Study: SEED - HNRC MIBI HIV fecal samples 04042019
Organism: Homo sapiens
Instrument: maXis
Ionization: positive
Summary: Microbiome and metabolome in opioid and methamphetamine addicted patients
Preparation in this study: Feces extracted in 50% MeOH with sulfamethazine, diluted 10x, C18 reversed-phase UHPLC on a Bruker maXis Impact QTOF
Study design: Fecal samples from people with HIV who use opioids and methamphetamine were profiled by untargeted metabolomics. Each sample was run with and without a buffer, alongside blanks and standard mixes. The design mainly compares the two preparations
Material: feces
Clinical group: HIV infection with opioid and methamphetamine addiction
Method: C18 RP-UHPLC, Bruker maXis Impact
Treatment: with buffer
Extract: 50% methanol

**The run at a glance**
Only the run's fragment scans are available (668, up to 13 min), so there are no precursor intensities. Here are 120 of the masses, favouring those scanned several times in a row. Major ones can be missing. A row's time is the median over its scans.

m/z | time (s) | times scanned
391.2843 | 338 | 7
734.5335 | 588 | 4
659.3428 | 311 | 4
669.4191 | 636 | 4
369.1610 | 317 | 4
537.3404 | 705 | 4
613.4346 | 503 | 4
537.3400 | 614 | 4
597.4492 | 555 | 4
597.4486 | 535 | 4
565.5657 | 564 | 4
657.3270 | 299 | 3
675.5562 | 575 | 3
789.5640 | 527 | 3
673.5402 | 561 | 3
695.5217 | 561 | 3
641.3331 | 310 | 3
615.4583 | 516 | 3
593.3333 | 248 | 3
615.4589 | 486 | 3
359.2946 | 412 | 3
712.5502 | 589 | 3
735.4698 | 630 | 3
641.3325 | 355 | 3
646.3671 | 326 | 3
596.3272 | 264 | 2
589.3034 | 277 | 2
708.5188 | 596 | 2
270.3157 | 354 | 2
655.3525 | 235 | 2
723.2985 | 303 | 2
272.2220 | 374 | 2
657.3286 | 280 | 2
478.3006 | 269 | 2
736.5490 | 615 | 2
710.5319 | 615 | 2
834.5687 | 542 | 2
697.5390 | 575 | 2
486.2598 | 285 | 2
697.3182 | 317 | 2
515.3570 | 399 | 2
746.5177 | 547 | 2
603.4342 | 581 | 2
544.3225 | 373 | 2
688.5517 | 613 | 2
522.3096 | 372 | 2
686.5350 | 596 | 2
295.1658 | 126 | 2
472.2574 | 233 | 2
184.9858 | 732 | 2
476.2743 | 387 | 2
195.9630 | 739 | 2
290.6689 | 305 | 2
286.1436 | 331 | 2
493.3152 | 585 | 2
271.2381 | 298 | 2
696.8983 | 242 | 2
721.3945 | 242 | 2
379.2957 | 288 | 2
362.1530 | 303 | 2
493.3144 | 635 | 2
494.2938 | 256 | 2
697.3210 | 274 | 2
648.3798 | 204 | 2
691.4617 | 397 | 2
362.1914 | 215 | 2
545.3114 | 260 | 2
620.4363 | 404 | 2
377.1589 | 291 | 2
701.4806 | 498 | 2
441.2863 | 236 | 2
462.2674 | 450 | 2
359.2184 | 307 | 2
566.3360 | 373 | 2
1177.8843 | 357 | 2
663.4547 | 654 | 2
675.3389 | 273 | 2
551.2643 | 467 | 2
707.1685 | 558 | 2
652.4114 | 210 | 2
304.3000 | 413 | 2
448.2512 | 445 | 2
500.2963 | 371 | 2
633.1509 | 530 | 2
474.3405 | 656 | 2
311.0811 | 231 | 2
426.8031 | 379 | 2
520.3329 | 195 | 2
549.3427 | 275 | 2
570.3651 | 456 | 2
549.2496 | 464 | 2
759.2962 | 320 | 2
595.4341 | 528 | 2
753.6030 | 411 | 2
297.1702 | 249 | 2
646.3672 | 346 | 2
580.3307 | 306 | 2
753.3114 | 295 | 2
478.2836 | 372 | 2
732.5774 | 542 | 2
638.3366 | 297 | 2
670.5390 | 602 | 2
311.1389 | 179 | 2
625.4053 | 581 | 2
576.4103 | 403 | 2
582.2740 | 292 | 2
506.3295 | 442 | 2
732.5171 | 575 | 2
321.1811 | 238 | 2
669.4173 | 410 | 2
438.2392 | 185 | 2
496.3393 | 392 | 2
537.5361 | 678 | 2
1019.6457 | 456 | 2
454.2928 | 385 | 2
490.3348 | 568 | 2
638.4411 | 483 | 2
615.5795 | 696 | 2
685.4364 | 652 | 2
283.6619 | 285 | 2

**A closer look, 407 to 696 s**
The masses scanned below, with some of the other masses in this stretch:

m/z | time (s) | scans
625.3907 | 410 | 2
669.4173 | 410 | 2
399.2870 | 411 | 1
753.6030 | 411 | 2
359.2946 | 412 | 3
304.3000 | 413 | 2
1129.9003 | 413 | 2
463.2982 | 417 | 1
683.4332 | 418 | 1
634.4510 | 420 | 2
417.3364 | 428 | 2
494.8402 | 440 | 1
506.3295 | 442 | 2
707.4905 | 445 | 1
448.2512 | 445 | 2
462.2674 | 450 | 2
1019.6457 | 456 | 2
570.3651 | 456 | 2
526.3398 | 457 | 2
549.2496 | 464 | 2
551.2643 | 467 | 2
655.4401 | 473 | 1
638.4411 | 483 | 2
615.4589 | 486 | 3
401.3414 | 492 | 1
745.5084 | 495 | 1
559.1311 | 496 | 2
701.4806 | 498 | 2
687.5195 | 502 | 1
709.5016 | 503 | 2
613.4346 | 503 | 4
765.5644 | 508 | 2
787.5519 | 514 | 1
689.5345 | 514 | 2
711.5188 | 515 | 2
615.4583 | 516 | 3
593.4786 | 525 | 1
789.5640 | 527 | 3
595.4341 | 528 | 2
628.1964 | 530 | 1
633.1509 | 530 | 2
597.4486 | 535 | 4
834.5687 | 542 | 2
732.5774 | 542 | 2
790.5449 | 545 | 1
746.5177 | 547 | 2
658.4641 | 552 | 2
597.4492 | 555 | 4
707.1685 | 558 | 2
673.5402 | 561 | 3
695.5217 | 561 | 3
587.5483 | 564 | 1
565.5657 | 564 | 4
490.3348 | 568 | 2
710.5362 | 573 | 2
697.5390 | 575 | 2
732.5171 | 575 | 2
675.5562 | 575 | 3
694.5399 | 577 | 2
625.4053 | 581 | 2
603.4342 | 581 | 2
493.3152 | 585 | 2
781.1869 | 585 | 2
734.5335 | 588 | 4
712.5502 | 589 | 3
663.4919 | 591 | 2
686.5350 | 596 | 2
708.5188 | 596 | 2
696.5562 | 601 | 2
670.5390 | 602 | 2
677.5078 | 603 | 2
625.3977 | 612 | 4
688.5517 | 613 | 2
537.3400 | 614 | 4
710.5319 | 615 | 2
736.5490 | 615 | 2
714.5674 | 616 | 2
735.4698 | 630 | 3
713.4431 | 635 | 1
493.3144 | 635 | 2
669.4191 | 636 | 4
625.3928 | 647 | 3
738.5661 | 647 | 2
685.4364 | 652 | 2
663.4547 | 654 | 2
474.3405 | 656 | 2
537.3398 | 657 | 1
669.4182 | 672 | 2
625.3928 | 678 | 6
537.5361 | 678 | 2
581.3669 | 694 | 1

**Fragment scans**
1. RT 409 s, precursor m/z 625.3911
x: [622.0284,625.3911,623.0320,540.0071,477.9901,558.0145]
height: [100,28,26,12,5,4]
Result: Composition C32H58NaO10+; not identified further. This ion alone may not settle the call. Some main peaks are unassigned, so the spectrum may be mixed.

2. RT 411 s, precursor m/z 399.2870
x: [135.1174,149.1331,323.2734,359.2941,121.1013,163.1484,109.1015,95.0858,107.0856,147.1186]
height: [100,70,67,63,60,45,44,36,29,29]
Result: [M+Na]+, C24H40O3, C12(C)CCC(O)CC1CCC1C2CCC2(C)C(C(C)CCC(=O)O)CCC12, Lithocholic acid [level 2].
Assigned peaks: m/z 95.0858 C7H11+; m/z 107.0856 C8H11+; m/z 109.1015 C8H13+; m/z 121.1013 C9H13+; m/z 135.1174 C10H15+; m/z 149.1331 C11H17+; m/z 163.1484 C12H19+; m/z 323.2734 C24H35+; m/z 359.2941 C24H39O2+ loss of HNaO

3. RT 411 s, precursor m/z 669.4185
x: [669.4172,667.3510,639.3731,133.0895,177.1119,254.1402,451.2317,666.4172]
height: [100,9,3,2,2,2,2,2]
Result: Ion formula probably C34H62NaO11+. This ion alone may not settle the call.

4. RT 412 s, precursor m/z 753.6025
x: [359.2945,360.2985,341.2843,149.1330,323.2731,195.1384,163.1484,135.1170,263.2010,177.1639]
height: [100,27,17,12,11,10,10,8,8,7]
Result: Composition C48H81O6+; not identified further. Estimated probability 1.00. Class: Steroids and steroid derivatives.
Assigned peaks: m/z 135.1170 C10H15+; m/z 149.1330 C11H17+; m/z 163.1484 C12H19+; m/z 177.1639 C13H21+; m/z 195.1384 C12H19O2+; m/z 263.2010 C17H27O2+; m/z 323.2731 C24H35+; m/z 341.2843 C24H37O+; m/z 359.2945 C24H39O2+

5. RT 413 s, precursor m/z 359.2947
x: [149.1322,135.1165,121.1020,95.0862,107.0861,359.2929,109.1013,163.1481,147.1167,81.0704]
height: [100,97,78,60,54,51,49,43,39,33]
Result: Appears at about the same time as scan 2, and the two masses fit one molecule, C24H40O3, as [M+Na]+ there and [M+H-H2O]+ here. From this scan alone: By mass alone: 163.1481 C12H19+, 147.1167 C11H15+, 121.1020 C9H13+, 109.1013 C8H13+, 107.0861 C8H11+, 95.0862 C7H11+, 81.0704 C6H9+. No formula scored well. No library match.

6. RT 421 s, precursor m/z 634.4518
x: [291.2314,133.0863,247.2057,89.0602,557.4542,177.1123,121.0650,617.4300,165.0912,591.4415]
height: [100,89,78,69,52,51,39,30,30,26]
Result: Tentatively Nonoxynol-9, CCCCCCCCCc1ccc(OCCOCCOCCOCCOCCOCCOCCOCCOCCO)cc1 (C33H60O10, [M+NH4]+). Estimated probability 0.51. Class: Phenol ethers.
Candidates for C33H60O10 [M+NH4]+, with the chance of each: Nonoxynol-9, CCCCCCCCCc1ccc(OCCOCCOCCOCCOCCOCCOCCOCCOCCO)cc1, p=51%; CCC(C)CCC(CC)c1ccc(OCCOCCOCCOCCOCCOCCOCCOCCOCCO)cc1, p=7%; CCC(C)CC(C)(CC)c1ccc(OCCOCCOCCOCCOCCOCCOCCOCCOCCO)cc1, p=6%; CCCCCCC(C)(C)c1ccc(OCCOCCOCCOCCOCCOCCOCCOCCOCCO)cc1, p=5%; none of these, p=31%
Assigned peaks: m/z 89.0602 C4H9O2+; m/z 121.0650 C8H9O+; m/z 133.0863 C6H13O3+; m/z 165.0912 C10H13O2+; m/z 177.1123 C8H17O4+; m/z 247.2057 C17H27O+; m/z 291.2314 C19H31O2+

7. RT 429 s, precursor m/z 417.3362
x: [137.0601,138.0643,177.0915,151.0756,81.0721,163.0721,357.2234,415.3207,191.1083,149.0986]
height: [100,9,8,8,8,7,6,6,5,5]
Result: Ion formula probably C27H45O3+. This scan alone may not settle the call. Estimated probability 0.74.
Assigned peaks: m/z 137.0601 C8H9O2+; m/z 151.0756 C9H11O2+; m/z 177.0915 C11H13O2+

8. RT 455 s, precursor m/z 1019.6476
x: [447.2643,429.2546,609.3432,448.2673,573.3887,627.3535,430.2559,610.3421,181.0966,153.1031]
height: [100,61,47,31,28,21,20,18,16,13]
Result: By mass alone: 153.1031 C8H13N2O+. No formula scored well. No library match.

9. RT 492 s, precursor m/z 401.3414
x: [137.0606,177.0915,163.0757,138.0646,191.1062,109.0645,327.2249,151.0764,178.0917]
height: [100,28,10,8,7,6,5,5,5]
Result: Composition C27H45O2+; not identified further. Estimated probability 0.99.
Assigned peaks: m/z 109.0645 C7H9O+; m/z 137.0606 C8H9O2+; m/z 151.0764 C9H11O2+; m/z 163.0757 C10H11O2+; m/z 177.0915 C11H13O2+; m/z 191.1062 C12H15O2+

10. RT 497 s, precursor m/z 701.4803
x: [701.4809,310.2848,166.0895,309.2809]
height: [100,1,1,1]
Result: Ion formula probably C36H70NaO11+. This ion alone may not settle the call.

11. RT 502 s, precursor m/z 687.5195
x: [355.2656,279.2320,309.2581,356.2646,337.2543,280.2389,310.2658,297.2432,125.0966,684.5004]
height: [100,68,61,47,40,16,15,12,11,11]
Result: By mass alone: 125.0966 C8H13O+. No formula scored well. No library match.

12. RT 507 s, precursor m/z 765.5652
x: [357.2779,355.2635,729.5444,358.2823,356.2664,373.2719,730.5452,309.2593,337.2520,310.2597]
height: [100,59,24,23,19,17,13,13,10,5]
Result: Ion formula probably C48H77O7+.

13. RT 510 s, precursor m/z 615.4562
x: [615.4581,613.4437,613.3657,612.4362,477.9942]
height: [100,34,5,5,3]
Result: Ion formula probably C40H64NaOS+.

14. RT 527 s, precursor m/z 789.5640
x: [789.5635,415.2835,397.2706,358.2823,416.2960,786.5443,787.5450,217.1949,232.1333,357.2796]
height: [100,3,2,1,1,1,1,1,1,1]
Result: Ion formula probably C48H78NaO7+. This scan alone may not settle the call.

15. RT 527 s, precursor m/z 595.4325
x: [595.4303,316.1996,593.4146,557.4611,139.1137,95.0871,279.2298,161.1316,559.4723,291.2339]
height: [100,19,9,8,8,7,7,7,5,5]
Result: No formula scored well. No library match.

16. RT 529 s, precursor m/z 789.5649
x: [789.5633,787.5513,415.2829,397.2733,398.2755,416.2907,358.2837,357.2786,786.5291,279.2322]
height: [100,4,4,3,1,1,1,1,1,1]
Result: Ion formula probably C48H78NaO7+. Estimated probability 0.84. Class: Steroids and steroid derivatives.
Assigned peaks: m/z 279.2322 C18H31O2+; m/z 357.2786 C24H37O2+; m/z 415.2829 C24H40NaO4+; m/z 416.2907 C24H41NaO4+•; m/z 789.5633 precursor

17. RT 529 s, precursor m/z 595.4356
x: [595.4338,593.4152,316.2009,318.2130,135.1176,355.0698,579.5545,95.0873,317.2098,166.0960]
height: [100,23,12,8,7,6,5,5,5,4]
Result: By mass alone: 135.1176 C10H15+. No formula scored well. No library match.

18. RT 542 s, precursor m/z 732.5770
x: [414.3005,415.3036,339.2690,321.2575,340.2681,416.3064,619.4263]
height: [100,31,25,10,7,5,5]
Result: C44H78NO7+; most likely C44H77NO7 as [M+H]+. No structure assigned. Estimated probability 0.84.
Candidates for C44H77NO7 [M+H]+, with the chance of each: CCCCCCC(O)CCCCCCCCCCC(=O)OC1CCC2(C)C(CCC3C2CC(O)C2(C)C(C(C)CCC(=O)NCC(=O)O)CCC32)C1 (in silico), p=16%; none of these, p=84%
Assigned peaks: m/z 321.2575 C24H33+; m/z 339.2690 C24H35O+; m/z 414.3005 C26H40NO3+

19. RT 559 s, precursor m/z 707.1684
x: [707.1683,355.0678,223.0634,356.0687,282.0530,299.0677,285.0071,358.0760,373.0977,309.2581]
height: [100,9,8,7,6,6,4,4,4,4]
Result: Reads as siloxane background ion. This scan alone may not settle the call. Estimated probability 0.93.

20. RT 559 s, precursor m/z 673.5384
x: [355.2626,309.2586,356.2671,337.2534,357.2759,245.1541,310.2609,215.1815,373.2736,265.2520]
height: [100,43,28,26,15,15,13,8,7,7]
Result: C42H73O6+; most likely C42H72O6 as [M+H]+. No structure assigned.

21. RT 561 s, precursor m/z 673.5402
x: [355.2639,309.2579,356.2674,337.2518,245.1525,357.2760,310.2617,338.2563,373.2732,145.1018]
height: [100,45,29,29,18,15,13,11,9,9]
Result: C42H73O6+; most likely C42H72O6 as [M+H]+. No structure assigned. Estimated probability 0.96. Class: Steroids and steroid derivatives.
Candidates for C42H72O6 [M+H]+, with the chance of each: CCCCCCC(O)CCCCCCCCCCC(=O)OC1CCC2(C)C(CCC3C2CC(=O)C2(C)C(C(C)CCC(=O)O)CCC32)C1 (in silico), p=9%; CCCCCCCCC=CCCCCCCCC(=O)OC1CCC2(C)C(C1)CC(O)C1C2CC(O)C2(C)C(C(C)CCC(=O)O)CCC12, p=7%; none of these, p=84%
Assigned peaks: m/z 145.1018 C11H13+; m/z 309.2579 C23H33+; m/z 355.2639 C24H35O2+; m/z 373.2732 C24H37O3+

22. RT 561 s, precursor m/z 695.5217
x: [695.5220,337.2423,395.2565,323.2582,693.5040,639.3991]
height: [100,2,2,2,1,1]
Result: Comes out with scan 20, and together they fit one molecule, C42H72O6, as [M+H]+ there and [M+Na]+ here. The ion is then C42H72NaO6+.

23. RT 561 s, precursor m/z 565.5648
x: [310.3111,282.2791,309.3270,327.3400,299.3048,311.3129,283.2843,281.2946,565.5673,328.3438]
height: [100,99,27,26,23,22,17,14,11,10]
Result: Ion formula probably C36H73N2O2+. This spectrum alone may not be enough to confirm it. Estimated probability 0.75.
Candidates for C36H72N2O2 [M+H]+, with the chance of each: N-[2-(hexadecanoylamino)ethyl]octadecanamide, CCCCCCCCCCCCCCCCCC(=O)NCCNC(=O)CCCCCCCCCCCCCCC, p=11%; CCCCCCCCCCCCCCCC(=O)NCCN(CC)C(=O)CCCCCCCCCCCCCCC (in silico), p=5%; none of these, p=84%
Assigned peaks: m/z 282.2791 C18H36NO+; m/z 309.3270 C20H41N2+; m/z 310.3111 C20H40NO+; m/z 565.5673 precursor

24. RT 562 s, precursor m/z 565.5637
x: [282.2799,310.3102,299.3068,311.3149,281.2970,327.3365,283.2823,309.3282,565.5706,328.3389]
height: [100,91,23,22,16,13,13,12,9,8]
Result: [M+H]+ of C36H72N2O2; probably N-[2-(hexadecanoylamino)ethyl]octadecanamide, CCCCCCCCCCCCCCCCCC(=O)NCCNC(=O)CCCCCCCCCCCCCCC or a near isomer. Estimated probability 0.73. Class: Fatty Acyls.
Assigned peaks: m/z 282.2799 C18H36NO+; m/z 299.3068 C18H39N2O+; m/z 310.3102 C20H40NO+; m/z 565.5706 precursor

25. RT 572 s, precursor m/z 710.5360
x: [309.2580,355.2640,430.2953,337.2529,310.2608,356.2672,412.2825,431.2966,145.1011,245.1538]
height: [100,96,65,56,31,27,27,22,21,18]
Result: C44H72NO6+; most likely C44H71NO6 as [M+H]+. No structure assigned. Estimated probability 0.96.
Candidates for C44H71NO6 [M+H]+, with the chance of each: CCCCCC=CCC=CCCCCCCCC(=O)OC1CCC2(C)C(CCC3C2CC(=O)C2(C)C(C(C)CCC(=O)NCC(=O)O)CCC32)C1 (in silico), p=21%; none of these, p=79%
Assigned peaks: m/z 145.1011 C11H13+; m/z 245.1538 C16H21O2+; m/z 309.2580 C23H33+; m/z 337.2529 C24H33O+; m/z 355.2640 C24H35O2+; m/z 412.2825 C23H40O6+•; m/z 430.2953 C26H40NO4+

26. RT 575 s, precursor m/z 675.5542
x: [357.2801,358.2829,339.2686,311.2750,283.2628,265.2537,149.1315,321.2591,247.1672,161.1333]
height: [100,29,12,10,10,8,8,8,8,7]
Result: Composition C42H75O6+; not identified further. Estimated probability 0.90.
Assigned peaks: m/z 161.1333 C12H17+; m/z 265.2537 C18H33O+; m/z 283.2628 C18H35O2+; m/z 311.2750 C23H35+; m/z 321.2591 C24H33+; m/z 339.2686 C24H35O+; m/z 357.2801 C24H37O2+

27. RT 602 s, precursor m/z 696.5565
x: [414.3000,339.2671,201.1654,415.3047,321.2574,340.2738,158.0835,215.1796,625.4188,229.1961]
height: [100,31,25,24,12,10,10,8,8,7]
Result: Ion formula probably C44H74NO5+. This ion alone may not settle the call. Estimated probability 0.73.
Assigned peaks: m/z 215.1796 C16H23+; m/z 229.1961 C17H25+; m/z 321.2574 C24H33+; m/z 414.3000 C26H40NO3+

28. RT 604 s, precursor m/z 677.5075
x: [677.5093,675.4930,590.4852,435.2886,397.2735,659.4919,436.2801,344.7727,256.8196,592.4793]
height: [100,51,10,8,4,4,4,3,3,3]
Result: Composition C37H70N2NaO7+; not identified further. This scan alone may not settle the call.

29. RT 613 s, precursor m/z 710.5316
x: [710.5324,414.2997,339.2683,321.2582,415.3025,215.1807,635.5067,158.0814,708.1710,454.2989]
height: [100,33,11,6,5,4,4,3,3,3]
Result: C42H73NNaO6+; most likely C42H73NO6 as [M+Na]+. No structure assigned. This ion alone may not settle the call. Estimated probability 0.90.
Assigned peaks: m/z 158.0814 C7H12NO3+; m/z 215.1807 C16H23+; m/z 321.2582 C24H33+; m/z 339.2683 C24H35O+; m/z 635.5067 C42H67O4+; m/z 710.5324 precursor

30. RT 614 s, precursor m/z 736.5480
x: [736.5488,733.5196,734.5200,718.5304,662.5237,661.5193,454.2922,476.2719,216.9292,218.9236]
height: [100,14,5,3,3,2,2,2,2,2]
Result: C44H75NNaO6+; most likely C44H75NO6 as [M+Na]+. No structure assigned.

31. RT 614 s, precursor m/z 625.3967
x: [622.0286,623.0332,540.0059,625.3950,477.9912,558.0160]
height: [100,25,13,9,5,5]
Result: Ion formula probably C34H57O10+. This spectrum alone may not be enough to confirm it. Some main peaks are unassigned, so the spectrum may be mixed.

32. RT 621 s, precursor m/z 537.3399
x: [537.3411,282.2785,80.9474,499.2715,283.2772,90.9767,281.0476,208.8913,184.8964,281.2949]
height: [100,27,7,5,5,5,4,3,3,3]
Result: Ion formula probably C28H50NaO8+. This ion alone may not settle the call.

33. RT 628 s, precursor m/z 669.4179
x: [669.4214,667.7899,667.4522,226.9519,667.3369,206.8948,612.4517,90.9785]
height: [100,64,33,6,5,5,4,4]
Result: Ion formula probably C34H62NaO11+. This ion alone may not settle the call.

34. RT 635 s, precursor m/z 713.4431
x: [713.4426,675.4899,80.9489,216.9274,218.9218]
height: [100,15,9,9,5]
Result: Ion formula probably C36H66NaO12+. This ion alone may not settle the call.

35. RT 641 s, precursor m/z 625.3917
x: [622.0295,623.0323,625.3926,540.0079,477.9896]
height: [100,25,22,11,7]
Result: Composition C32H58NaO10+; not identified further. This ion alone may not settle the call. Some main peaks are unassigned, so the spectrum may be mixed.

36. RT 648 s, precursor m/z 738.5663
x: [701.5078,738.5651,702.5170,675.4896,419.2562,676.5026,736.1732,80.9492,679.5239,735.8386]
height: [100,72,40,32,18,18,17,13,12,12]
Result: Ion formula probably C44H77NNaO6+. This ion alone may not settle the call.

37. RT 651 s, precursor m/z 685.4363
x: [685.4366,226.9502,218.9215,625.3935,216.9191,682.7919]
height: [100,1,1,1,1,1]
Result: Composition C42H63NaO4P+; not identified further. This ion alone may not settle the call.

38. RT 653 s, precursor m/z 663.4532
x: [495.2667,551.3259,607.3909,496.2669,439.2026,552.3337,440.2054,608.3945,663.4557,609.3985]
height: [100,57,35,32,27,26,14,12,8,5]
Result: C42H63O4P, seen as [M+H]+. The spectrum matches Tris(2,4-di-tert-butylphenyl)phosphate, CC(C)(C)c1ccc(OP(=O)(Oc2ccc(C(C)(C)C)cc2C(C)(C)C)Oc2ccc(C(C)(C)C)cc2C(C)(C)C)c(C(C)(C)C)c1 (MSI level 2).
Assigned peaks: m/z 495.2667 C30H40O4P+; m/z 607.3909 C38H56O4P+ loss of C4H8; m/z 663.4557 precursor

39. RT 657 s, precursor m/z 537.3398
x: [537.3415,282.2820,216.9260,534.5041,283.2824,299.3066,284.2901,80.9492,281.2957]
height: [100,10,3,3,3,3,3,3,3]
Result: Ion formula probably C28H50NaO8+. This ion alone may not settle the call.

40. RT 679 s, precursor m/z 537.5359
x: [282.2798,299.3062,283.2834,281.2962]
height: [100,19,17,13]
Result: [M+H]+ of C34H68N2O2; a weak lead is N-[2-(hexadecanoylamino)ethyl]hexadecanamide, CCCCCCCCCCCCCCCC(=O)NCCNC(=O)CCCCCCCCCCCCCCC or something close to it. Estimated probability 0.68.
Assigned peaks: m/z 281.2962 C18H37N2+; m/z 282.2798 C18H36NO+; m/z 299.3062 C18H39N2O+

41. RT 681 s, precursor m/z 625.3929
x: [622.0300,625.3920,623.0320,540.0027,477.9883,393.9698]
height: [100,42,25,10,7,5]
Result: Ion formula probably C32H58NaO10+. This ion alone may not settle the call. Some main peaks are unassigned, so the spectrum may be mixed.

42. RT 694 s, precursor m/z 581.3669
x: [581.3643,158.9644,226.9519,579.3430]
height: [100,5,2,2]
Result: Ion formula probably C30H54NaO9+. This ion alone may not settle the call.

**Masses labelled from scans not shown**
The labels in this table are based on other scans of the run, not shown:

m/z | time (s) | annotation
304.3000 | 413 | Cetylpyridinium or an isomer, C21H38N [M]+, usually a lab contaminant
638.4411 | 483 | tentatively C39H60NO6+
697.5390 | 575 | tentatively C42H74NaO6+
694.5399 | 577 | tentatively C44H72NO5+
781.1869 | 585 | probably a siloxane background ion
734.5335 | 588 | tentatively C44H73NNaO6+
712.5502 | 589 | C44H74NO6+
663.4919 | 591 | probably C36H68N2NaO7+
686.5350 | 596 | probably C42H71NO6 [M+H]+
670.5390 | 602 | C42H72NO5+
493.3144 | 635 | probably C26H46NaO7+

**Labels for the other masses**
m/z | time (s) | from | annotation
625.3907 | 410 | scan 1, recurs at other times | probably C32H58NaO10+ (the spectrum may be mixed) (perhaps background, or a peak's tail)
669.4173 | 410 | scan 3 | tentatively C34H62NaO11+
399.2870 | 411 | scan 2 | putatively Lithocholic acid, C24H40O3 [M+Na]+
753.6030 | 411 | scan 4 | C48H81O6+
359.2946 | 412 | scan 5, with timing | probably [M+H-H2O]+ of the molecule that gives 399.2870 (putatively Lithocholic acid)
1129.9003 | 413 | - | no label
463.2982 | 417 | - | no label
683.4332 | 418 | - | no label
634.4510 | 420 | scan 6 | tentatively Nonoxynol-9, C33H60O10 [M+NH4]+, usually a lab contaminant
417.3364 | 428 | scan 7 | tentatively C27H45O3+
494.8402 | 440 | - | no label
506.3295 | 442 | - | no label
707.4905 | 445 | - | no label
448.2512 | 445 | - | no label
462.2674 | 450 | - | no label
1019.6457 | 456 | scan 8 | no label
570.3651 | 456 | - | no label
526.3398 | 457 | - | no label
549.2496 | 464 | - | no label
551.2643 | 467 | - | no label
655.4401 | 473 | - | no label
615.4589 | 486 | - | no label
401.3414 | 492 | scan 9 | C27H45O2+
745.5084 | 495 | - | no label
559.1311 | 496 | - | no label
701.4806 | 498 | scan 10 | tentatively C36H70NaO11+
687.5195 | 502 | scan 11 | no label
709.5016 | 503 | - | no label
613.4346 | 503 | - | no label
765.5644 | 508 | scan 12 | tentatively C48H77O7+
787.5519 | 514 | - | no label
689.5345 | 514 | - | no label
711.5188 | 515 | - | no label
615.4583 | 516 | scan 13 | tentatively C40H64NaOS+
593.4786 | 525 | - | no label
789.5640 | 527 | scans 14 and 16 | tentatively C48H78NaO7+
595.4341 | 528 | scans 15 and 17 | no label
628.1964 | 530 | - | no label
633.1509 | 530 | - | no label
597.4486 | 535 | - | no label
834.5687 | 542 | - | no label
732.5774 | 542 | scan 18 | probably C44H77NO7 [M+H]+
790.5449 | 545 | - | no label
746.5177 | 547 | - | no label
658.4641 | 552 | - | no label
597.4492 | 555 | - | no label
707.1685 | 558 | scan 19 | probably a siloxane background ion
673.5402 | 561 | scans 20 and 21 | probably C42H72O6 [M+H]+
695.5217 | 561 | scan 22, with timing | probably [M+Na]+ of the molecule that gives 673.5402 (C42H72O6)
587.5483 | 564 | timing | probably [M+Na]+ of the molecule that gives 565.5657 (likely N-[2-(hexadecanoylamino)ethyl]octadecanamide or an isomer), usually a lab contaminant
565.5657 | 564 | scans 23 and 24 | likely N-[2-(hexadecanoylamino)ethyl]octadecanamide or an isomer, C36H72N2O2 [M+H]+, usually a lab contaminant
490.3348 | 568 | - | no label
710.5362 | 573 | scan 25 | probably C44H71NO6 [M+H]+
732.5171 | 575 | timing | probably [M+Na]+ of the molecule that gives 710.5362 (C44H71NO6)
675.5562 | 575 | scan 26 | C42H75O6+
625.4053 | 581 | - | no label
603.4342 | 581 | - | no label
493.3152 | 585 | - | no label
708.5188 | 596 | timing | probably [M+Na]+ of the molecule that gives 686.5350 (C42H71NO6)
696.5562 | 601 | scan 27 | tentatively C44H74NO5+
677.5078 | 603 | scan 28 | probably C37H70N2NaO7+
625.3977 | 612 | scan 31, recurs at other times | tentatively C34H57O10+ (the spectrum may be mixed) (perhaps background, or a peak's tail)
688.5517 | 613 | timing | probably [M+H]+ of the molecule that gives 710.5319 (C42H73NO6)
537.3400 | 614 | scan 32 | tentatively C28H50NaO8+
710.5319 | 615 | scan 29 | probably C42H73NO6 [M+Na]+
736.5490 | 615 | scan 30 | probably C44H75NO6 [M+Na]+
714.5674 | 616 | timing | probably [M+H]+ of the molecule that gives 736.5490 (C44H75NO6)
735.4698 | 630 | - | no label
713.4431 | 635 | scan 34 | tentatively C36H66NaO12+
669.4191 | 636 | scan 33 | tentatively C34H62NaO11+
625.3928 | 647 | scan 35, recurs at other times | probably C32H58NaO10+ (the spectrum may be mixed) (perhaps background, or a peak's tail)
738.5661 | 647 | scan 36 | tentatively C44H77NNaO6+
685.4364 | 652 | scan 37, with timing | probably [M+Na]+ of the molecule that gives 663.4547 (putatively Tris(2,4-di-tert-butylphenyl)phosphate), usually a lab contaminant
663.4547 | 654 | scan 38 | putatively Tris(2,4-di-tert-butylphenyl)phosphate, C42H63O4P [M+H]+, usually a lab contaminant
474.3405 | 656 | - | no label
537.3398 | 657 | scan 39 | tentatively C28H50NaO8+
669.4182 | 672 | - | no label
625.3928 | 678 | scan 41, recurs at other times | tentatively C32H58NaO10+ (the spectrum may be mixed) (perhaps background, or a peak's tail)
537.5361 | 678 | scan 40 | tentatively N-[2-(hexadecanoylamino)ethyl]hexadecanamide or an isomer, C34H68N2O2 [M+H]+, usually a lab contaminant
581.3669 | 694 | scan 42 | tentatively C30H54NaO9+

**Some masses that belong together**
- At 411 s, 2 masses probably come from one molecule, putatively Lithocholic acid (C24H40O3): 399.2870 [M+Na]+ and 359.2946 [M+H-H2O]+.
- At 561 s, 2 masses probably come from one molecule, C42H72O6: 673.5402 [M+H]+ and 695.5217 [M+Na]+.
- At 564 s, 2 masses probably come from one molecule, likely N-[2-(hexadecanoylamino)ethyl]octadecanamide or an isomer (C36H72N2O2), usually a lab contaminant: 565.5657 [M+H]+ and 587.5483 [M+Na]+.
- At 573 s, 2 masses probably come from one molecule, C44H71NO6: 710.5362 [M+H]+ and 732.5171 [M+Na]+.
- At 596 s, 2 masses probably come from one molecule, C42H71NO6: 686.5350 [M+H]+ and 708.5188 [M+Na]+.
- At 615 s, 2 masses probably come from one molecule, C42H73NO6: 710.5319 [M+Na]+ and 688.5517 [M+H]+.
- At 615 s, 2 masses probably come from one molecule, C44H75NO6: 736.5490 [M+Na]+ and 714.5674 [M+H]+.
- At 654 s, 2 masses probably come from one molecule, putatively Tris(2,4-di-tert-butylphenyl)phosphate (C42H63O4P), usually a lab contaminant: 663.4547 [M+H]+ and 685.4364 [M+Na]+.